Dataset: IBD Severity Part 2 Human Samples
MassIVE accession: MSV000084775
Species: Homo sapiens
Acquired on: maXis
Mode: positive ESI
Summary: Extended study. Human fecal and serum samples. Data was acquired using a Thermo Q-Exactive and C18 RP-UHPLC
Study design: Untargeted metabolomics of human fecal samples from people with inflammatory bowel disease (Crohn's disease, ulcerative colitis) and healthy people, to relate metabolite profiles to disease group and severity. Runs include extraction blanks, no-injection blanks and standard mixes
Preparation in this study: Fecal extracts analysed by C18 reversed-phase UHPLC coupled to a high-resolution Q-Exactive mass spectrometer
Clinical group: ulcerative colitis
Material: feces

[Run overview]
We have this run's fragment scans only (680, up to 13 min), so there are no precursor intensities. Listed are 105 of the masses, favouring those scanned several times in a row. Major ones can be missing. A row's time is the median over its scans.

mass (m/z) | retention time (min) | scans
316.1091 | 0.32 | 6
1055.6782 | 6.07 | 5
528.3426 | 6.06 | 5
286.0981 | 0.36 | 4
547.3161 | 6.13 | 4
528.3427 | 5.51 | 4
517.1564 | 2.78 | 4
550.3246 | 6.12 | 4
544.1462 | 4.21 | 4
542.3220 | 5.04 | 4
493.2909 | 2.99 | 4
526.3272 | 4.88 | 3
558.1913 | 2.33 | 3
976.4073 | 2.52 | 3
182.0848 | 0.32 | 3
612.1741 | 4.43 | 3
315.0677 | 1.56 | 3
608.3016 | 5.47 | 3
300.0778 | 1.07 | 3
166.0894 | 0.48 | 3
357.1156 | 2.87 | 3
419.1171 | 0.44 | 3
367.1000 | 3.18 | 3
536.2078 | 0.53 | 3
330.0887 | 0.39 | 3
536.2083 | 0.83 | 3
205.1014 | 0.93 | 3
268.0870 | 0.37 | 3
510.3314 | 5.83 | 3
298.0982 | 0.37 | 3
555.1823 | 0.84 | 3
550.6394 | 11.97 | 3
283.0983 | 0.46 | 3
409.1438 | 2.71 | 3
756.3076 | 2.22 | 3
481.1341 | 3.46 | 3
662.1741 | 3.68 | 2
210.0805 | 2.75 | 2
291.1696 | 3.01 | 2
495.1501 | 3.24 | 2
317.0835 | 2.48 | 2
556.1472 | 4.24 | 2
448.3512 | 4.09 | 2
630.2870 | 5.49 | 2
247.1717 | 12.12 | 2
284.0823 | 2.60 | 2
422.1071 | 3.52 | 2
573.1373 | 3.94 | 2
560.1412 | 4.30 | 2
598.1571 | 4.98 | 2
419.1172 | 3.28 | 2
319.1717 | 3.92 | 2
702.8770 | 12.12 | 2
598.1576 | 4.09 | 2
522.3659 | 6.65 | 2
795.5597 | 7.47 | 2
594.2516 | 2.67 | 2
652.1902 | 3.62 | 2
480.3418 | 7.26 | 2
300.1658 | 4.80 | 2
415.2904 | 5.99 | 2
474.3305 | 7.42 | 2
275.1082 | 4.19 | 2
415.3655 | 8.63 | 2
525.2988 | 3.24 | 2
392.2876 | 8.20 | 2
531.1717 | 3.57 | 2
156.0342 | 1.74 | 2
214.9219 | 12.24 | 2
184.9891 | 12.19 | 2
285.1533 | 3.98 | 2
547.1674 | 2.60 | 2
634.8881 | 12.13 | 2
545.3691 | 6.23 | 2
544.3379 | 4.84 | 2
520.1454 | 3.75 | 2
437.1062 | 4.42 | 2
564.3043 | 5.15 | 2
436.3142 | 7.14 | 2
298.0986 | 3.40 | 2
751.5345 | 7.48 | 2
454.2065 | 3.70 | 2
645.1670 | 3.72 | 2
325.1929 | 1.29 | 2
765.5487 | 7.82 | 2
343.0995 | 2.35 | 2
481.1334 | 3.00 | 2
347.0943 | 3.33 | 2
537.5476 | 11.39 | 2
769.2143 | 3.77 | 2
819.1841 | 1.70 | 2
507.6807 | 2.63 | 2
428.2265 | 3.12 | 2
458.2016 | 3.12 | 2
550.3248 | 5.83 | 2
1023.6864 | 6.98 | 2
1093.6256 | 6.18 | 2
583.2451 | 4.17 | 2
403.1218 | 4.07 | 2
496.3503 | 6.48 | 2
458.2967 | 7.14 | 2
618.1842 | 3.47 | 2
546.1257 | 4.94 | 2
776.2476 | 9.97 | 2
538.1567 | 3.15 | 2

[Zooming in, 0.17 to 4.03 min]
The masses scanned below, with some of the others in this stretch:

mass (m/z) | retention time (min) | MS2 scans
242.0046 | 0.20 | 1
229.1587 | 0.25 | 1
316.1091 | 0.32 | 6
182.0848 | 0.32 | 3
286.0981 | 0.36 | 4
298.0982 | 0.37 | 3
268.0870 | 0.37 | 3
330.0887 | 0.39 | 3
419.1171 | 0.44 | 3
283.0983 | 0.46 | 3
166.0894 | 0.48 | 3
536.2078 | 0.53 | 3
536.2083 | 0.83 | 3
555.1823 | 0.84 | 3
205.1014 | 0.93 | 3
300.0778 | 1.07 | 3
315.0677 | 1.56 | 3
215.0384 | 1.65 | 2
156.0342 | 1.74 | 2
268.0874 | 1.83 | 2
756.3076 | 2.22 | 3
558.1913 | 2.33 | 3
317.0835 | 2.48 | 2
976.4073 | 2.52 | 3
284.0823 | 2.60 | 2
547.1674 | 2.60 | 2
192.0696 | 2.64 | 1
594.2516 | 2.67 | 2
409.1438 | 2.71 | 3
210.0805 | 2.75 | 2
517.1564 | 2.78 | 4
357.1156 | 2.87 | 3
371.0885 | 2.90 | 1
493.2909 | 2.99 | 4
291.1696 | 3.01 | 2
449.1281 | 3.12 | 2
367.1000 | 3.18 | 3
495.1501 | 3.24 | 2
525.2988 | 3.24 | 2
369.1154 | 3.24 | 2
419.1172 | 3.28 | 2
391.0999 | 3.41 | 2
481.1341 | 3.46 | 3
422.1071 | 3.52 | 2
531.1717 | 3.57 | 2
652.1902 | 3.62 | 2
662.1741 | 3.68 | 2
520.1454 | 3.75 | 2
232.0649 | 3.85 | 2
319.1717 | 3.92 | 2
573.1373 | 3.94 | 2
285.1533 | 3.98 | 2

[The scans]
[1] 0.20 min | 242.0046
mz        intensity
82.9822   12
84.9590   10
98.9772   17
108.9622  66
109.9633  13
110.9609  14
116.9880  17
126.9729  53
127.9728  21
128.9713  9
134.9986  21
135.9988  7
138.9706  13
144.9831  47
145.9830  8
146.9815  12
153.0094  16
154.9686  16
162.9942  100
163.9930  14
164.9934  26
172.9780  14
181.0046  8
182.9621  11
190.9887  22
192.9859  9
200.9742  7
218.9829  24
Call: Reads as inorganic or metal-containing ion.

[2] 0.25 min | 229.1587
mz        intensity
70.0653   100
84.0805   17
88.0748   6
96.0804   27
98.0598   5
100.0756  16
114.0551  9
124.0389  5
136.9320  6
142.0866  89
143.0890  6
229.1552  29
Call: Likely formula C11H20N2O3 ([M+H]+, ion C11H21N2O3+).
Peak assignments:
  229.1552: C11H21N2O3+ (precursor)
  142.0866: C7H12NO2+
  124.0389: C6H6NO2+
  114.0551: C5H8NO2+
  100.0756: C5H10NO+
  98.0598: C5H8NO+
  96.0804: C6H10N+
  88.0748: C4H10NO+
  84.0805: C5H10N+
  70.0653: C4H8N+

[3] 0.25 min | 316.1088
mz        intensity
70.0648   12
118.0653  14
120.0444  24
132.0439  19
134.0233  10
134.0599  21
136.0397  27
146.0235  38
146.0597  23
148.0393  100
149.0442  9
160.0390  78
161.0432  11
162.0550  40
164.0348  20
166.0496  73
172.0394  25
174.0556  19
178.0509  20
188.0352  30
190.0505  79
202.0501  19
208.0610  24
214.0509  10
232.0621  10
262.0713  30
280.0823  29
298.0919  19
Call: Likely calcium adduct ion: CaC12H22NO6+.

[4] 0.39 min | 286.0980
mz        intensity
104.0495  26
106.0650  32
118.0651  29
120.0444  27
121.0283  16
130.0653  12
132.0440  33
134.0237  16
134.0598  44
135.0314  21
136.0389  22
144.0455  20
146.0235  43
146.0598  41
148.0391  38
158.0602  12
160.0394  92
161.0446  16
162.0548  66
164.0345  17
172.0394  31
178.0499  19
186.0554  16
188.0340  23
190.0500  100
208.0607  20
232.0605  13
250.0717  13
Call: Likely calcium adduct ion: CaC11H20NO5+.

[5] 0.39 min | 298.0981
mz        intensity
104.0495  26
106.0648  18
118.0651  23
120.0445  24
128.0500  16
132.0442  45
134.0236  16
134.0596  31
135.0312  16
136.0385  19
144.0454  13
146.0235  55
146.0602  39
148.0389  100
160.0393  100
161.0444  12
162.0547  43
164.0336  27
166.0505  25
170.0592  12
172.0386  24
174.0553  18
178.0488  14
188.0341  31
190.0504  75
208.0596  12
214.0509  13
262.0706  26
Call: Likely calcium adduct ion: CaC9H24NO5S+.

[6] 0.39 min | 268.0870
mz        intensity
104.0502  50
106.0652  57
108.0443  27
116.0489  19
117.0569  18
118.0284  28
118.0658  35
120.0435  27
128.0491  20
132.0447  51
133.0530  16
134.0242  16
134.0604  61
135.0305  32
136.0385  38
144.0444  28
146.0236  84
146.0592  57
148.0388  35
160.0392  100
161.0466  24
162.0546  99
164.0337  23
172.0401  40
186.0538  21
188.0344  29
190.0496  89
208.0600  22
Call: Likely calcium adduct ion: CaC11H18NO4+.

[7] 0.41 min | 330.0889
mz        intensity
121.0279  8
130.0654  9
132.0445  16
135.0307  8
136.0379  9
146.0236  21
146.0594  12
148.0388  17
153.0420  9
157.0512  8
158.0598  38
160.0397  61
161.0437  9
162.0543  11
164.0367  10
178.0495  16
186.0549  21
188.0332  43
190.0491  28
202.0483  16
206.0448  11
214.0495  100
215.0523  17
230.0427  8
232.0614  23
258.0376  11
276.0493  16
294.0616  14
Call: Likely calcium adduct ion: CaC12H20NO7+.

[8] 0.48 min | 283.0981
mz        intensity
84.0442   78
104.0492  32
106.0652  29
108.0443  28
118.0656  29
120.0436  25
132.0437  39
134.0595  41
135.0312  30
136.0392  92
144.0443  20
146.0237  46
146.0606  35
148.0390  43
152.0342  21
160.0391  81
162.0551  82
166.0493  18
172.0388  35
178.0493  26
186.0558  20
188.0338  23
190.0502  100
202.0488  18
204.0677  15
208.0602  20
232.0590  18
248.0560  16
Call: Likely calcium adduct ion: CaC11H19N2O4+.

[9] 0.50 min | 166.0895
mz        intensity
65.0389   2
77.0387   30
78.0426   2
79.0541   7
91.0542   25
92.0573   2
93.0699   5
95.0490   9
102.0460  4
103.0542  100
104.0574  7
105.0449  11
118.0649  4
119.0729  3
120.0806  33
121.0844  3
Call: Tentatively Phenylalanine, NC(Cc1ccccc1)C(=O)O or a related isomer (C9H11NO2, [M+H]+).
Chance of each structure for C9H11NO2 [M+H]+:
  Phenylalanine, NC(Cc1ccccc1)C(=O)O (36%)
  none of these (64%)
Peak assignments:
  120.0806: C8H10N+
  103.0542: C8H7+
  95.0490: C6H7O+
  93.0699: C7H9+
  91.0542: C7H7+
  79.0541: C6H7+
  77.0387: C6H5+

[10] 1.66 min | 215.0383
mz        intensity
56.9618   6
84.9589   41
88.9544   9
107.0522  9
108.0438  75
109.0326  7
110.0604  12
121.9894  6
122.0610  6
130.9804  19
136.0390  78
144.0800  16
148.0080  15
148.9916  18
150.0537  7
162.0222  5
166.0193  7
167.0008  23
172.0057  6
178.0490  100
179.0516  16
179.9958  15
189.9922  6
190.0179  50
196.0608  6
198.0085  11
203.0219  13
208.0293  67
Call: Likely calcium adduct ion: CaC8H14NOCl+.

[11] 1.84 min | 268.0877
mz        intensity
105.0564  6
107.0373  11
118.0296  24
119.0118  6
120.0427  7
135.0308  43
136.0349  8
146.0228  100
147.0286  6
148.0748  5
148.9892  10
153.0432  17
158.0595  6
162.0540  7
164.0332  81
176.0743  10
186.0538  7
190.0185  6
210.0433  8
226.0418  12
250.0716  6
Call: Likely calcium adduct ion: CaC14H16N2O+.

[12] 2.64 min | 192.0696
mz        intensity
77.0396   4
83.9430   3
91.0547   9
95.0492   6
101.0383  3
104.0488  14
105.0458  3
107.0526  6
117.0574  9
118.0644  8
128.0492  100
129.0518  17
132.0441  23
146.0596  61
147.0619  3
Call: Likely calcium adduct ion: CaC7H12N4+.

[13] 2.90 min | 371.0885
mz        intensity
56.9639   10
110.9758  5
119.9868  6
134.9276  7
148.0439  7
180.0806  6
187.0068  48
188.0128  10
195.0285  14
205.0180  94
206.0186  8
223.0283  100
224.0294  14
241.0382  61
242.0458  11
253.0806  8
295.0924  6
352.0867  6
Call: Reads as metal adduct ion.

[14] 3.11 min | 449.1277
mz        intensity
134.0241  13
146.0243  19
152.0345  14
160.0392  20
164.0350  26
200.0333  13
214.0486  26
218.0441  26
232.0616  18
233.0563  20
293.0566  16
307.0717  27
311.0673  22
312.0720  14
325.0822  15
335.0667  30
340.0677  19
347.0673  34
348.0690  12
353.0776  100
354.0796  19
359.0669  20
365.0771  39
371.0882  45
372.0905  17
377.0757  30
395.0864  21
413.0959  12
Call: Reads as metal adduct ion.

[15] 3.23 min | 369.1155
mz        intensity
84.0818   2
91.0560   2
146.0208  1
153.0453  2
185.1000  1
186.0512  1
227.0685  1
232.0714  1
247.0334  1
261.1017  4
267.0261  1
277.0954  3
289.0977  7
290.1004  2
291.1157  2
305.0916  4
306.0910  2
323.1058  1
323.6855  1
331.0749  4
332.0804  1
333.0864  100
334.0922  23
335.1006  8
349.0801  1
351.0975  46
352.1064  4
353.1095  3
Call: Best ion formula, uncertain: C19H17N2O6+.
Chance of each structure for C19H16N2O6 [M+H]+:
  CCc1cc(-c2n[nH]c(C(=O)O)c2-c2ccc3c(c2)OCO3)c(O)cc1O (29%)
  none of these (71%)
Peak assignments:
  351.0975: C19H15N2O5+
  333.0864: C19H13N2O4+
  289.0977: C18H13N2O2+

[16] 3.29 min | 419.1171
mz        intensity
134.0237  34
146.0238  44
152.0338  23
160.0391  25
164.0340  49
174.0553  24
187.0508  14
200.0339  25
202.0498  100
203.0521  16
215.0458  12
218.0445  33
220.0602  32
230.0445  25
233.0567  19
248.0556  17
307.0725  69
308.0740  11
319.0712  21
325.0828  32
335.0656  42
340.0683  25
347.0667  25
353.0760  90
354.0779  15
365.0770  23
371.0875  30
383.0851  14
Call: Reads as metal adduct ion.

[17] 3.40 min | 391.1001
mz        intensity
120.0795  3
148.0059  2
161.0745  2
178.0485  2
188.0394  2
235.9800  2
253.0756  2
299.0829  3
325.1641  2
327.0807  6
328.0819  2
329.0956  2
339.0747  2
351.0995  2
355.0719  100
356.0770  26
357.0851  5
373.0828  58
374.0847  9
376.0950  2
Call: Reads as siloxane background ion.

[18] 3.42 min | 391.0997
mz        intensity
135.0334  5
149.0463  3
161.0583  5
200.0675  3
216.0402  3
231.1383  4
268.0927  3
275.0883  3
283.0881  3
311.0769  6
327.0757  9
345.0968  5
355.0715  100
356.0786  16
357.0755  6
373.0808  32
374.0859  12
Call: Reads as siloxane background ion.

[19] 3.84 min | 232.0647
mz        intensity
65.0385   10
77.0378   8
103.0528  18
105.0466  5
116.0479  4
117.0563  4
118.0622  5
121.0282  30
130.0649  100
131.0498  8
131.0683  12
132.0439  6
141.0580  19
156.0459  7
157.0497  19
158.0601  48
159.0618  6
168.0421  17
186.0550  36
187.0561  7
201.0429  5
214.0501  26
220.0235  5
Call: Likely formula C12H9NO4 ([M+H]+, ion C12H10NO4+).
Peak assignments:
  214.0501: C12H8NO3+
  186.0550: C11H8NO2+
  168.0421: C11H6NO+
  158.0601: C10H8NO+
  132.0439: C8H6NO+
  131.0498: C9H7O+
  130.0649: C9H8N+
  121.0282: C7H5O2+
  116.0479: C8H6N+
  103.0528: C8H7+
  77.0378: C6H5+
  65.0385: C5H5+

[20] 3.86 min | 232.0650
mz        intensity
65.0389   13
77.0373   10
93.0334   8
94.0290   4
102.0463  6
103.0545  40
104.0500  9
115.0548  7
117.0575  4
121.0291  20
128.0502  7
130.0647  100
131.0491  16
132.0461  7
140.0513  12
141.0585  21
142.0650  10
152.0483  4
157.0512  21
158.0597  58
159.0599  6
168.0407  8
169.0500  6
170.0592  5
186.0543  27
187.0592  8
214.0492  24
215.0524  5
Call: Likely formula C12H9NO4 ([M+H]+, ion C12H10NO4+).
Peak assignments:
  214.0492: C12H8NO3+
  186.0543: C11H8NO2+
  170.0592: C11H8NO+
  158.0597: C10H8NO+
  152.0483: C11H6N+
  142.0650: C10H8N+
  131.0491: C9H7O+
  130.0647: C9H8N+
  128.0502: C9H6N+
  121.0291: C7H5O2+
  115.0548: C9H7+
  104.0500: C7H6N+
  103.0545: C8H7+
  94.0290: C5H4NO+
  93.0334: C6H5O+
  77.0373: C6H5+
  65.0389: C5H5+

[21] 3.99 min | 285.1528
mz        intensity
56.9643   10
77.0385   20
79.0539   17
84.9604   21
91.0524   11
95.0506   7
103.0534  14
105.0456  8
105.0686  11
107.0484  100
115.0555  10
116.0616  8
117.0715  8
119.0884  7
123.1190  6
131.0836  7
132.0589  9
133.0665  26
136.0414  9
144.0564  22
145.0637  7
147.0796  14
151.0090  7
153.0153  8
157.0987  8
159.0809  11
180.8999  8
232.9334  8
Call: Ion formula C18H21O3+; adduct and structure open. This scan alone may not settle the call.
Peak assignments:
  159.0809: C11H11O+
  157.0987: C12H13+
  147.0796: C10H11O+
  145.0637: C10H9O+
  131.0836: C10H11+
  115.0555: C9H7+
  107.0484: C7H7O+
  105.0686: C8H9+
  103.0534: C8H7+
  91.0524: C7H7+
  79.0539: C6H7+
  77.0385: C6H5+

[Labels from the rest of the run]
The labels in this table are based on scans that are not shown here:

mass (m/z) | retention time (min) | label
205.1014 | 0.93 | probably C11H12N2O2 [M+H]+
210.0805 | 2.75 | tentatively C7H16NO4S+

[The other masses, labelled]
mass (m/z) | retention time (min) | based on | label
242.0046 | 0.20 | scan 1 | probably an inorganic or metal-containing ion
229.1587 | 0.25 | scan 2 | probably C11H20N2O3 [M+H]+
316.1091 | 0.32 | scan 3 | probably a calcium adduct ion
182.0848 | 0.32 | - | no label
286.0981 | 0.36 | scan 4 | probably a calcium adduct ion
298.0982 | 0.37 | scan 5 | probably a calcium adduct ion
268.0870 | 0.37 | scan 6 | probably a calcium adduct ion
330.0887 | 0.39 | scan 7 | probably a calcium adduct ion
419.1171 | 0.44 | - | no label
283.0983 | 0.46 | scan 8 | probably a calcium adduct ion
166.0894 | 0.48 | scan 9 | tentatively Phenylalanine or an isomer, C9H11NO2 [M+H]+
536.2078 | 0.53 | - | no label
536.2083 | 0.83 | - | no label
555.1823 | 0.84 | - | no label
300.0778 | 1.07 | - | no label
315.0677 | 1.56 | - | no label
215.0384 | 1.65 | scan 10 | probably a calcium adduct ion
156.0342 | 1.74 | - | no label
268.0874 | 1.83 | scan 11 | probably a calcium adduct ion
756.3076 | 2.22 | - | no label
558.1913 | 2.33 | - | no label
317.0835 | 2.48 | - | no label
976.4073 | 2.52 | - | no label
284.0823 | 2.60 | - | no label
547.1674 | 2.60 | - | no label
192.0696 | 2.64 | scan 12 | probably a calcium adduct ion
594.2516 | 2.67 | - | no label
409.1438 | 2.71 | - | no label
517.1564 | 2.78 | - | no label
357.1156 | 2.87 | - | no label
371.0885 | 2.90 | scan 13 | probably a metal adduct ion
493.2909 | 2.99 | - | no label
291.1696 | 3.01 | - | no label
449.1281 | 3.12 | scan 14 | probably a metal adduct ion
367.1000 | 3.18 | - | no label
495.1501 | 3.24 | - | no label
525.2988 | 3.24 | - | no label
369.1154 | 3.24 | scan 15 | tentatively C19H17N2O6+
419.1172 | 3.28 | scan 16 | probably a metal adduct ion
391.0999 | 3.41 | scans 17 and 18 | probably a siloxane background ion
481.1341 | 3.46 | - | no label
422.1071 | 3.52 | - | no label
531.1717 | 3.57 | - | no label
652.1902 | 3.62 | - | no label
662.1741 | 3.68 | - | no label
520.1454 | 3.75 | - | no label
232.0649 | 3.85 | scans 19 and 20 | probably C12H9NO4 [M+H]+
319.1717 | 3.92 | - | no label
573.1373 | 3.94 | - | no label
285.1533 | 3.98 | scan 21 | probably C18H21O3+